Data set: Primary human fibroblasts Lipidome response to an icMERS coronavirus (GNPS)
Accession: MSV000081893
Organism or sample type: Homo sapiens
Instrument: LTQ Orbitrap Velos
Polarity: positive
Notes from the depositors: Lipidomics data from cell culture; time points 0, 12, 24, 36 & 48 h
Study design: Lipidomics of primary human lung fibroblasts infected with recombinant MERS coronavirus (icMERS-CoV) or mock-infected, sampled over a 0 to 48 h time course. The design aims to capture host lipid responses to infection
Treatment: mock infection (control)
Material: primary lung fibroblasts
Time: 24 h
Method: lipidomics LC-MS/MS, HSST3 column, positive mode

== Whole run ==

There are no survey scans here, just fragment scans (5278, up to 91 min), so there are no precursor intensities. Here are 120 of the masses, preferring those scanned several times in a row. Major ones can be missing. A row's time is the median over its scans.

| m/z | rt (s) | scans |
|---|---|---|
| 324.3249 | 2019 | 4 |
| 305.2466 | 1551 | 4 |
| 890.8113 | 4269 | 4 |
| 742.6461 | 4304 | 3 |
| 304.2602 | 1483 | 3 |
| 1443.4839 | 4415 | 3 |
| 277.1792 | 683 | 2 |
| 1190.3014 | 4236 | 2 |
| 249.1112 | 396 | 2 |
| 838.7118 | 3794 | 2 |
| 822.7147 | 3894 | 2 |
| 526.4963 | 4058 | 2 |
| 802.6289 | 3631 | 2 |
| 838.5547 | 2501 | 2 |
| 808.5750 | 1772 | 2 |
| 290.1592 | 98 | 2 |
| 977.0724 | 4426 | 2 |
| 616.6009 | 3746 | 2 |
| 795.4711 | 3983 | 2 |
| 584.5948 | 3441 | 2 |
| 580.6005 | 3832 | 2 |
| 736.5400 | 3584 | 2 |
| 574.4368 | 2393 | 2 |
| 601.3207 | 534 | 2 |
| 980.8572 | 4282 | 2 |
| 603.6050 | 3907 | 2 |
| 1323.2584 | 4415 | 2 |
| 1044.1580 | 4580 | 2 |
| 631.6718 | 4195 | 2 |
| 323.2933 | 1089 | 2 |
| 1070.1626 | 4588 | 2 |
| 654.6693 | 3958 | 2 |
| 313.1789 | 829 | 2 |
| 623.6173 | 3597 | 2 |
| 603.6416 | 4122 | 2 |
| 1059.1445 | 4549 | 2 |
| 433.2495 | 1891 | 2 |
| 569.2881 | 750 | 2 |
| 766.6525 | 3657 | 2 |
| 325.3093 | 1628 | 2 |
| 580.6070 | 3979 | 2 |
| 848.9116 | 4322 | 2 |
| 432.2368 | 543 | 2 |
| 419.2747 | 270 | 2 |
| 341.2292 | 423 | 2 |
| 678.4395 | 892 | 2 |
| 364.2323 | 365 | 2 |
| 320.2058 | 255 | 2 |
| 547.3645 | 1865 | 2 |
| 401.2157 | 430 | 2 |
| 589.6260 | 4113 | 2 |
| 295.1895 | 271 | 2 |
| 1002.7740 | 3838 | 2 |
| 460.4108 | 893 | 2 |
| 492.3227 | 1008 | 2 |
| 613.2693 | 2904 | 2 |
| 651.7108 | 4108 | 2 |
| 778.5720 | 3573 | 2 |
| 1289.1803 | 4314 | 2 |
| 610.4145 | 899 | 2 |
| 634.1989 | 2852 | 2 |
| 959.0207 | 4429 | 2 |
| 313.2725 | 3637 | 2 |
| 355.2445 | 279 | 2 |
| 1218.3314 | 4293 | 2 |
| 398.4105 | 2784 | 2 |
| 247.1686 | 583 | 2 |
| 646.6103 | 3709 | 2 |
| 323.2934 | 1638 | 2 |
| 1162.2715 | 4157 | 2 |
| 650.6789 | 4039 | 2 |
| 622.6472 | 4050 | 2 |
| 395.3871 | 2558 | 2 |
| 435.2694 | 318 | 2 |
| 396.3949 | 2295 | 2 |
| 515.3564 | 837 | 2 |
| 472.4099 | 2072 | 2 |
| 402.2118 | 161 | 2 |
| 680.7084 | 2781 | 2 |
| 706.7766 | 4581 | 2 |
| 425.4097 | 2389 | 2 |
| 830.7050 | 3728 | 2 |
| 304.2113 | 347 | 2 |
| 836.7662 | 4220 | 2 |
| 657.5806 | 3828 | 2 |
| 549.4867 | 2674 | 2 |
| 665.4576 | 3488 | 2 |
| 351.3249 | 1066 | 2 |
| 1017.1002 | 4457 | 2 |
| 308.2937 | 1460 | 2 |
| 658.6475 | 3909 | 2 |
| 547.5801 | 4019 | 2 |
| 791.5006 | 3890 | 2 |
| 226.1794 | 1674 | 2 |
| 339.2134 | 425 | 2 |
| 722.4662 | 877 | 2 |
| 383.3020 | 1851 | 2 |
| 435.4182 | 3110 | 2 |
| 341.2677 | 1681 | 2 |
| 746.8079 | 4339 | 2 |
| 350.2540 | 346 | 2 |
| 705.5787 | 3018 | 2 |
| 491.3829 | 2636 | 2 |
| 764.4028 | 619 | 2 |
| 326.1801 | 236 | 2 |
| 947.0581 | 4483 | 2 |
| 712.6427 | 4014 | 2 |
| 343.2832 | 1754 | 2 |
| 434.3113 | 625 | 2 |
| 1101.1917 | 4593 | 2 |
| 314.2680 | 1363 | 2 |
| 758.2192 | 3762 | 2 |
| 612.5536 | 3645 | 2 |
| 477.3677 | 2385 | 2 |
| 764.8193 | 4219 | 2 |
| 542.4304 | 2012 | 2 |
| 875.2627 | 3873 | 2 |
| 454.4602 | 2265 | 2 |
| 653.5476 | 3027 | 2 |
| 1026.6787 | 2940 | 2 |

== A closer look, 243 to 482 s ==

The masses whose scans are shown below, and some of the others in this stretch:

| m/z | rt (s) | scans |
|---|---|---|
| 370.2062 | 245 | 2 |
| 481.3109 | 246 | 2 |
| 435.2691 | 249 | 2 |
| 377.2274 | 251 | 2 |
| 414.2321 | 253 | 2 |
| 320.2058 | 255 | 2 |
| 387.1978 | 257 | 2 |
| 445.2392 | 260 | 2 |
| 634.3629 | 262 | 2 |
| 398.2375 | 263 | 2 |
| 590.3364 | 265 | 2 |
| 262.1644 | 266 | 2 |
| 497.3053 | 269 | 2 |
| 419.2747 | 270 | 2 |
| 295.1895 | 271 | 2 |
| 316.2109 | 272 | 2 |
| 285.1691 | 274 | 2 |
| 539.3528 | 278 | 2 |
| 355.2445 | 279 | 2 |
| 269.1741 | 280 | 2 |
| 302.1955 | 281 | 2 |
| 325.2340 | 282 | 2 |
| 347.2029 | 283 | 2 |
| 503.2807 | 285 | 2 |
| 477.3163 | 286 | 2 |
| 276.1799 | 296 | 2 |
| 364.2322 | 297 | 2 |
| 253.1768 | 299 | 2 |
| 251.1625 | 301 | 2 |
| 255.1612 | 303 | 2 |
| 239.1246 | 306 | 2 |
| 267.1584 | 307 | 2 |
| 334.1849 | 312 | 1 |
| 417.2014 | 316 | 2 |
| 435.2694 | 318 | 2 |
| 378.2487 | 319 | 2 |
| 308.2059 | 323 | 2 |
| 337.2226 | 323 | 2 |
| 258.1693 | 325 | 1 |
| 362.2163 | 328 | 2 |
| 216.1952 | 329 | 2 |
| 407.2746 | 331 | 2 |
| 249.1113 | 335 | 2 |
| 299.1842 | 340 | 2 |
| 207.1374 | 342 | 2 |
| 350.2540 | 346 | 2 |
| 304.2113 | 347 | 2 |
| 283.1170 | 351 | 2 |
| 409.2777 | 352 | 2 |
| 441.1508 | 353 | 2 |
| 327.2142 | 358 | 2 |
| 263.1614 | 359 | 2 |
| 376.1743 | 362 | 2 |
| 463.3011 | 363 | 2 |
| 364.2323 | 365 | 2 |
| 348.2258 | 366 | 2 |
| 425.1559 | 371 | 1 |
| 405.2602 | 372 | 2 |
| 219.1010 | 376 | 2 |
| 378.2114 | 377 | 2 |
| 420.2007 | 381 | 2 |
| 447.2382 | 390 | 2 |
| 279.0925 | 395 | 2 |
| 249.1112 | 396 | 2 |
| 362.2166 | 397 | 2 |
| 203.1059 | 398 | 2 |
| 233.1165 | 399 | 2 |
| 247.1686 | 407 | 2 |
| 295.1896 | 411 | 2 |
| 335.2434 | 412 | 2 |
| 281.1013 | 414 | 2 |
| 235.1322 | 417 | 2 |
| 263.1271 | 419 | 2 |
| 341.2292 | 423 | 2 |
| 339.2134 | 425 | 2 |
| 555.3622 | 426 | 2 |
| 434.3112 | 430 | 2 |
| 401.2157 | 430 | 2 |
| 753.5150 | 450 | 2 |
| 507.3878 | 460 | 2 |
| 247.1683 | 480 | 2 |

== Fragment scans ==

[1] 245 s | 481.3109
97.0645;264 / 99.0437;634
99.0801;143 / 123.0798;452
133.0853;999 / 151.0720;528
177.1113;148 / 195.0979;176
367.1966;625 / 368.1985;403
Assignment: No annotation.

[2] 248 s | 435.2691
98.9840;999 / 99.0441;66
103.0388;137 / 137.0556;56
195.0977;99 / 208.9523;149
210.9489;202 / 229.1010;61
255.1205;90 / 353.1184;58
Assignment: Low-mass fragments fit 103.0388 C4H7O3+, 99.0441 C5H7O2+.

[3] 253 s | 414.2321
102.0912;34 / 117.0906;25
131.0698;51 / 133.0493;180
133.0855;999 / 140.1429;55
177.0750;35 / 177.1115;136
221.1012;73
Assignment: Low-mass fragments fit 140.1429 C9H18N+. Tentative formulas, best first: C17H36NO10+, score 0.84.

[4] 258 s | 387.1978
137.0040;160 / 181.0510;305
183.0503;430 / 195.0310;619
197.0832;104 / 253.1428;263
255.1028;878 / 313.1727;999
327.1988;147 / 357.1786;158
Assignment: Ion formula probably C17H32NaO8+. A better scan would help confirm this. Some main peaks are unassigned, so the spectrum may be mixed.

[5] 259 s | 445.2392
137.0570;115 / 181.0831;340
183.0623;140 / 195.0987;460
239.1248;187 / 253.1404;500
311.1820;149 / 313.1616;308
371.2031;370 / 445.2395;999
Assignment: Ion formula probably C20H38NaO9+. Estimated probability 0.69.

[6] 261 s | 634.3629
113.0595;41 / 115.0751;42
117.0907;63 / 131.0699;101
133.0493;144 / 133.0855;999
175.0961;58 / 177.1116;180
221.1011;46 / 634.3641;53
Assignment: C27H56NO15+; most likely C27H52O15 as [M+NH4]+. No structure assigned. Estimated probability 0.88.
Ranked candidates for C27H52O15 [M+NH4]+:
- C=COCCOCCOCCOCCOCCOCCOCCOCCOCCOCCOCCOCCOC(=O)O (in silico) (9%)
- CC(=O)OCCOCCOCCOCCOCCOCCOCCOCCOCCOCCOCCOCCC(=O)O (3%)
- C=COC(=O)OCCOCCOCCOCCOCCOCCOCCOCCOCCOCCOCCOCCO (in silico) (3%)
- other (85%)

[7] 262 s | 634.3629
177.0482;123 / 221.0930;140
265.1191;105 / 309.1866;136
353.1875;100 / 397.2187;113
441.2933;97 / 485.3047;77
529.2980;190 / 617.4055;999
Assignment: Composition C27H56NO15+; not identified further. A better scan would help confirm this. Some main peaks are unassigned, so the spectrum may be mixed.

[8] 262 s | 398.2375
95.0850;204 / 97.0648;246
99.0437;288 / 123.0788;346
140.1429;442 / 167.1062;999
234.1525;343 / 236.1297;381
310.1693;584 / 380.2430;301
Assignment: Ion formula probably C17H36NO9+. Another ion of the same compound would help confirm this. Estimated probability 0.68.

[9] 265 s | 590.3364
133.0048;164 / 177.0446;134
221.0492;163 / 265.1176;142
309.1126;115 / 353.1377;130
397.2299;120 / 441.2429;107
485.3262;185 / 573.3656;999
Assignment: Composition C25H52NO14+; not identified further. A better scan would help confirm this. Some main peaks are unassigned, so the spectrum may be mixed.

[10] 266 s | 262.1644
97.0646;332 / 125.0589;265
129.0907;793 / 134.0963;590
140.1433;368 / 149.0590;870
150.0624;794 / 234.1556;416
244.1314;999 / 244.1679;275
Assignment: Low-mass fragments fit 140.1433 C9H18N+, 97.0646 C6H9O+.

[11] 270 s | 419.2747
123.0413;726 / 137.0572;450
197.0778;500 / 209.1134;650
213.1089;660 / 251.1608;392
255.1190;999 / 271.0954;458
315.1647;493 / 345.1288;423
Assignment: No annotation.

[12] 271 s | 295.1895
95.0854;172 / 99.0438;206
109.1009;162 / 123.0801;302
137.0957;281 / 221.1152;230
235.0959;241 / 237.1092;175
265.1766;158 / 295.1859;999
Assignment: Low-mass fragments fit 137.0957 C9H13O+, 123.0801 C8H11O+, 109.1009 C8H13+, 99.0438 C5H7O2+, 95.0854 C7H11+.

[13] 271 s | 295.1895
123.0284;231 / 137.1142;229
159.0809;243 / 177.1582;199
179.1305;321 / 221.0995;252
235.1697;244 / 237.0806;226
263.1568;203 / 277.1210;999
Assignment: Mass differences fit C2H4O2 to 235.1697. Ion formula probably C17H27O4+. Some main peaks are unassigned, so the spectrum may be mixed.

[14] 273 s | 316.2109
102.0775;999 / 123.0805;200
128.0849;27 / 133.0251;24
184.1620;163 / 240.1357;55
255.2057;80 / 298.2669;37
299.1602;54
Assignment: Composition C16H30NO5+; not identified further. A better scan would help confirm this.

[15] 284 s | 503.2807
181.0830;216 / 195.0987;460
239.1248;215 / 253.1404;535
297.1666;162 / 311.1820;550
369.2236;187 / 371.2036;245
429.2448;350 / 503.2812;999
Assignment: Unknown.

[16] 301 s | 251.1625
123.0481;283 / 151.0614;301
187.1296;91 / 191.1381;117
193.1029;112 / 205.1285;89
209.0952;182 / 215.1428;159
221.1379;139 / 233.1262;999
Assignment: Mass differences fit 2 H2O to 215.1428. Ion formula probably C15H23O3+. A better scan would help confirm this. Some main peaks are unassigned, so the spectrum may be mixed.

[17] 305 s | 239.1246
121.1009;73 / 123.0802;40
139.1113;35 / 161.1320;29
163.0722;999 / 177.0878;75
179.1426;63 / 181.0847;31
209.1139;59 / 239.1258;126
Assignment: Ion formula probably C11H20NaO4+. The call may need more than this one scan. Estimated probability 0.69.

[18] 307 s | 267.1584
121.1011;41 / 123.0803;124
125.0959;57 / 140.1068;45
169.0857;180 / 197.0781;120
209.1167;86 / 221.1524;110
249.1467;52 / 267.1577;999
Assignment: Mass differences fit CH2O2 to 221.1524, C6H10O4 to 121.1011. C15H23O4+; most likely C15H22O4 as [M+H]+. No structure assigned. Estimated probability 0.86.

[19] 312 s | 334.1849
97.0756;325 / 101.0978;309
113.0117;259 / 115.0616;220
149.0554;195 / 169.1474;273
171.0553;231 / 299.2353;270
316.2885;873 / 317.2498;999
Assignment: Low-mass fragments fit 97.0756 C5H9N2+.

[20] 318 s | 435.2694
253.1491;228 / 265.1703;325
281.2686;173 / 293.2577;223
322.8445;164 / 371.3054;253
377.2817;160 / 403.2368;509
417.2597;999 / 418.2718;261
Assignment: Mass differences fit H2O to 417.2597. Ion formula probably C23H40NaO6+. Some main peaks are unassigned, so the spectrum may be mixed.

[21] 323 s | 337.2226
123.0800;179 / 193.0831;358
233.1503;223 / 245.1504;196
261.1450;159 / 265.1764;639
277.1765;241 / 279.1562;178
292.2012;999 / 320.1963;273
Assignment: C17H29N4O3+ fits the precursor's mass; [M+H]+ of C17H28N4O3. Structure not assigned.

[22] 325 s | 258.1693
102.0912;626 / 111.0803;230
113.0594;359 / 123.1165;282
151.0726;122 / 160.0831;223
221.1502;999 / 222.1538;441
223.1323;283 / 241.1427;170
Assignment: Mass differences fit NH3 to 241.1427, H2O + NH3 to 223.1323. Composition C13H24NO4+; not identified further. Estimated probability 0.97.

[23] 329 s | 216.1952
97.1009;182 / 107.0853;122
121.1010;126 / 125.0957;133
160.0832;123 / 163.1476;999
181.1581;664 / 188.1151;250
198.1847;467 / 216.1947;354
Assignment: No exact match. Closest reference: 3-hydroxylauric acid, CCCCCCCCCC(O)CC(=O)O ([M+H]+ 217.1798), shifted by -0.9840 (+HN -O). Formula C12H25NO2, [M+H]+. The scaffold is a hypothesis.

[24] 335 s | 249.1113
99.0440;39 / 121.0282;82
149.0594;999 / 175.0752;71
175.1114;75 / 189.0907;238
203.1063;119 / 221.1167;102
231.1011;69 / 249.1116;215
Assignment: Composition C14H17O4+; not identified further. Estimated probability 1.00.

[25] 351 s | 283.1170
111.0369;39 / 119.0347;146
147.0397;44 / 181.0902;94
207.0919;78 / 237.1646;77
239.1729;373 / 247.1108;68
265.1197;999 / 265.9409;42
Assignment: Ion formula probably C14H19O6+. A better scan would help confirm this. Some main peaks are unassigned, so the spectrum may be mixed.

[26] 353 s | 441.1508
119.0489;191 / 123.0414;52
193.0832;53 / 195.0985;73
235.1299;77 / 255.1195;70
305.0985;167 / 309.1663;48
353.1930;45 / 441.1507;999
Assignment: C22H26NaO8+; most likely C22H26O8 as [M+Na]+. No structure assigned. Estimated probability 0.89. Class: Benzene and substituted derivatives.
Ranked candidates for C22H26O8 [M+Na]+:
- Cc1ccc(C(=O)OCC(O)C(O)C(O)C(O)COC(=O)c2ccc(C)cc2)cc1 (in silico) (13%)
- O=C(Cc1ccccc1)OCC(O)C(O)C(O)C(O)COC(=O)Cc1ccccc1 (3%)
- other (84%)

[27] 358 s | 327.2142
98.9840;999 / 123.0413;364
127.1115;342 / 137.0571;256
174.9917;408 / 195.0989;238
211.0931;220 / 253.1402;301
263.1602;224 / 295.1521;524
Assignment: Low-mass fragments fit 127.1115 C8H15O+.

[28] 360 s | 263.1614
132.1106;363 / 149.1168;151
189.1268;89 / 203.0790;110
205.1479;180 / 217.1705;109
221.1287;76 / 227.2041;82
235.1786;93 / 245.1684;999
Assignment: Ion formula probably C16H23O3+. A better scan would help confirm this. Some main peaks are unassigned, so the spectrum may be mixed.

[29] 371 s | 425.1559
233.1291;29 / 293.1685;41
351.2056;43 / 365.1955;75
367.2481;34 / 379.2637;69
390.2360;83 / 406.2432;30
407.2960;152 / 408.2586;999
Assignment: Ion formula probably C22H26NaO7+. Another ion of the same compound would help confirm this. Some main peaks are unassigned, so the spectrum may be mixed.

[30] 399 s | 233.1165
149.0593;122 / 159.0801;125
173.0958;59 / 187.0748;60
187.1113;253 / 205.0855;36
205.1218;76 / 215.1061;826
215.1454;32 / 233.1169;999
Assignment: Composition C14H17O3+; not identified further. Estimated probability 0.99.

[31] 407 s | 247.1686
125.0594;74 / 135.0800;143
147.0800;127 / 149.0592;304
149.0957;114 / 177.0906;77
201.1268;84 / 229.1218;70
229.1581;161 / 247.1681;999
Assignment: Composition C16H23O2+; not identified further. Estimated probability 0.92.

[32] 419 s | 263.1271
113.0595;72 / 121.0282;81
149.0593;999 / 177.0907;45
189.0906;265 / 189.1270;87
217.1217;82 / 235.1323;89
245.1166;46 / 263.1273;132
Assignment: Composition C15H19O4+; not identified further. Estimated probability 1.00.

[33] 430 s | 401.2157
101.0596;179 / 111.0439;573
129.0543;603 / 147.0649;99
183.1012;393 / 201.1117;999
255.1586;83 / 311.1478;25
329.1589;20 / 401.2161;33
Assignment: Composition C20H33O8+; not identified further. Estimated probability 1.00. Class: Carboxylic acids and derivatives.

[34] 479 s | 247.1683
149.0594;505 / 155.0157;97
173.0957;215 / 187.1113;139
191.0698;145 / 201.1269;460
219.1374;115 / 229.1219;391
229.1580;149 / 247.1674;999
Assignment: Composition C16H23O2+; not identified further. Estimated probability 0.99.

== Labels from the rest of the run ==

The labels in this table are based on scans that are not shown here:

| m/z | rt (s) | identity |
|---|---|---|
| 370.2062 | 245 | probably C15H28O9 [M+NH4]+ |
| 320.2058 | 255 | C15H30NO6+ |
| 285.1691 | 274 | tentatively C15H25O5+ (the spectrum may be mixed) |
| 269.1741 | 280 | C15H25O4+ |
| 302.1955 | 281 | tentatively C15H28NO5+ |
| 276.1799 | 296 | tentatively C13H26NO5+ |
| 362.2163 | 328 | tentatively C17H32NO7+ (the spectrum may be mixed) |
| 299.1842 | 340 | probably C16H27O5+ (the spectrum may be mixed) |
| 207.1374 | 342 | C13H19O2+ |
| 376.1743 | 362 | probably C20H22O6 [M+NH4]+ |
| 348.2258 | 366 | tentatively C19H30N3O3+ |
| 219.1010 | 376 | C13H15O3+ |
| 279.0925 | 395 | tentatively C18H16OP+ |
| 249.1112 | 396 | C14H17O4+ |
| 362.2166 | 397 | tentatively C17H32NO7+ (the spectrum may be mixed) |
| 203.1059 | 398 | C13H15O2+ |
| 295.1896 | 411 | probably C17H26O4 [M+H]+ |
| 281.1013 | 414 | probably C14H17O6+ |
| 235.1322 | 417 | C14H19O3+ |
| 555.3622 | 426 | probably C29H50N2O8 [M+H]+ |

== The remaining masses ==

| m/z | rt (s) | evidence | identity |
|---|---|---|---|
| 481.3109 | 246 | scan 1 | unknown |
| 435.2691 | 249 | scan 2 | unknown |
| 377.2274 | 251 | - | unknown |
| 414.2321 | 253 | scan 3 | unknown |
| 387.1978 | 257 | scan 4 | tentatively C17H32NaO8+ (the spectrum may be mixed) |
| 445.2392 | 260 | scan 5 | tentatively C20H38NaO9+ |
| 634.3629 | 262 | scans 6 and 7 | probably C27H52O15 [M+NH4]+ |
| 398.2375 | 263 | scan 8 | tentatively C17H36NO9+ |
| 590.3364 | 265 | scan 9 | probably C25H52NO14+ (the spectrum may be mixed) |
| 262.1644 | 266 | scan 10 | unknown |
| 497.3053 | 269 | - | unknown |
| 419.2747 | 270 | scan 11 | unknown |
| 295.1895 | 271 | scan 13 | tentatively C17H27O4+ (the spectrum may be mixed) |
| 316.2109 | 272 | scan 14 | probably C16H30NO5+ |
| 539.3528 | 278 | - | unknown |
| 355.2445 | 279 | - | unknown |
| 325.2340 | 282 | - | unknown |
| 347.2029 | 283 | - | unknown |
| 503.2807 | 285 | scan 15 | unknown |
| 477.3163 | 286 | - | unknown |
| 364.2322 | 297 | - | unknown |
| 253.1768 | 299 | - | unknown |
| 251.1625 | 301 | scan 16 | tentatively C15H23O3+ (the spectrum may be mixed) |
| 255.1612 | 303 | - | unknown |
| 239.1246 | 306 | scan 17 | tentatively C11H20NaO4+ |
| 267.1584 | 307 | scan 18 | probably C15H22O4 [M+H]+ |
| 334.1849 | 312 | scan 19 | unknown |
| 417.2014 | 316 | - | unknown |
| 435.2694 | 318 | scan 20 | tentatively C23H40NaO6+ (the spectrum may be mixed) |
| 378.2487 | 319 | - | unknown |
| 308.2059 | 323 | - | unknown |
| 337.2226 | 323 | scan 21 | probably C17H28N4O3 [M+H]+ |
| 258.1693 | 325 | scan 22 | C13H24NO4+ |
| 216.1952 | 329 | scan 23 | probably C12H25NO2 [M+H]+ |
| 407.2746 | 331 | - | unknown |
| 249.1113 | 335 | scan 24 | C14H17O4+ |
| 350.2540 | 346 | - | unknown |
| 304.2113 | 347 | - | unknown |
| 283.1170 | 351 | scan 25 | tentatively C14H19O6+ (the spectrum may be mixed) |
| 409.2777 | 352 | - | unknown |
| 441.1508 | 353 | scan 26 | probably C22H26O8 [M+Na]+ |
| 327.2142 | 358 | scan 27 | unknown |
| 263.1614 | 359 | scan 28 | tentatively C16H23O3+ (the spectrum may be mixed) |
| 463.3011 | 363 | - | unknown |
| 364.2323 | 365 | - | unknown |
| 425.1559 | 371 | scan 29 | tentatively C22H26NaO7+ (the spectrum may be mixed) |
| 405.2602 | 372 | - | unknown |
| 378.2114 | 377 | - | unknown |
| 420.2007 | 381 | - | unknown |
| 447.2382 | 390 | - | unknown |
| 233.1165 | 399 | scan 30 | C14H17O3+ |
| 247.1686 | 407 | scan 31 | C16H23O2+ |
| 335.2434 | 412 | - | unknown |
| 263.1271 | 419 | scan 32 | C15H19O4+ |
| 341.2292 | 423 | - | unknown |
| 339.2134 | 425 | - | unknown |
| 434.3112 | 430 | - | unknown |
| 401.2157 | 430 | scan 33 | C20H33O8+ |
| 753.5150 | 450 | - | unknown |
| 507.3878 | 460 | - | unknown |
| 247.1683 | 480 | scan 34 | C16H23O2+ |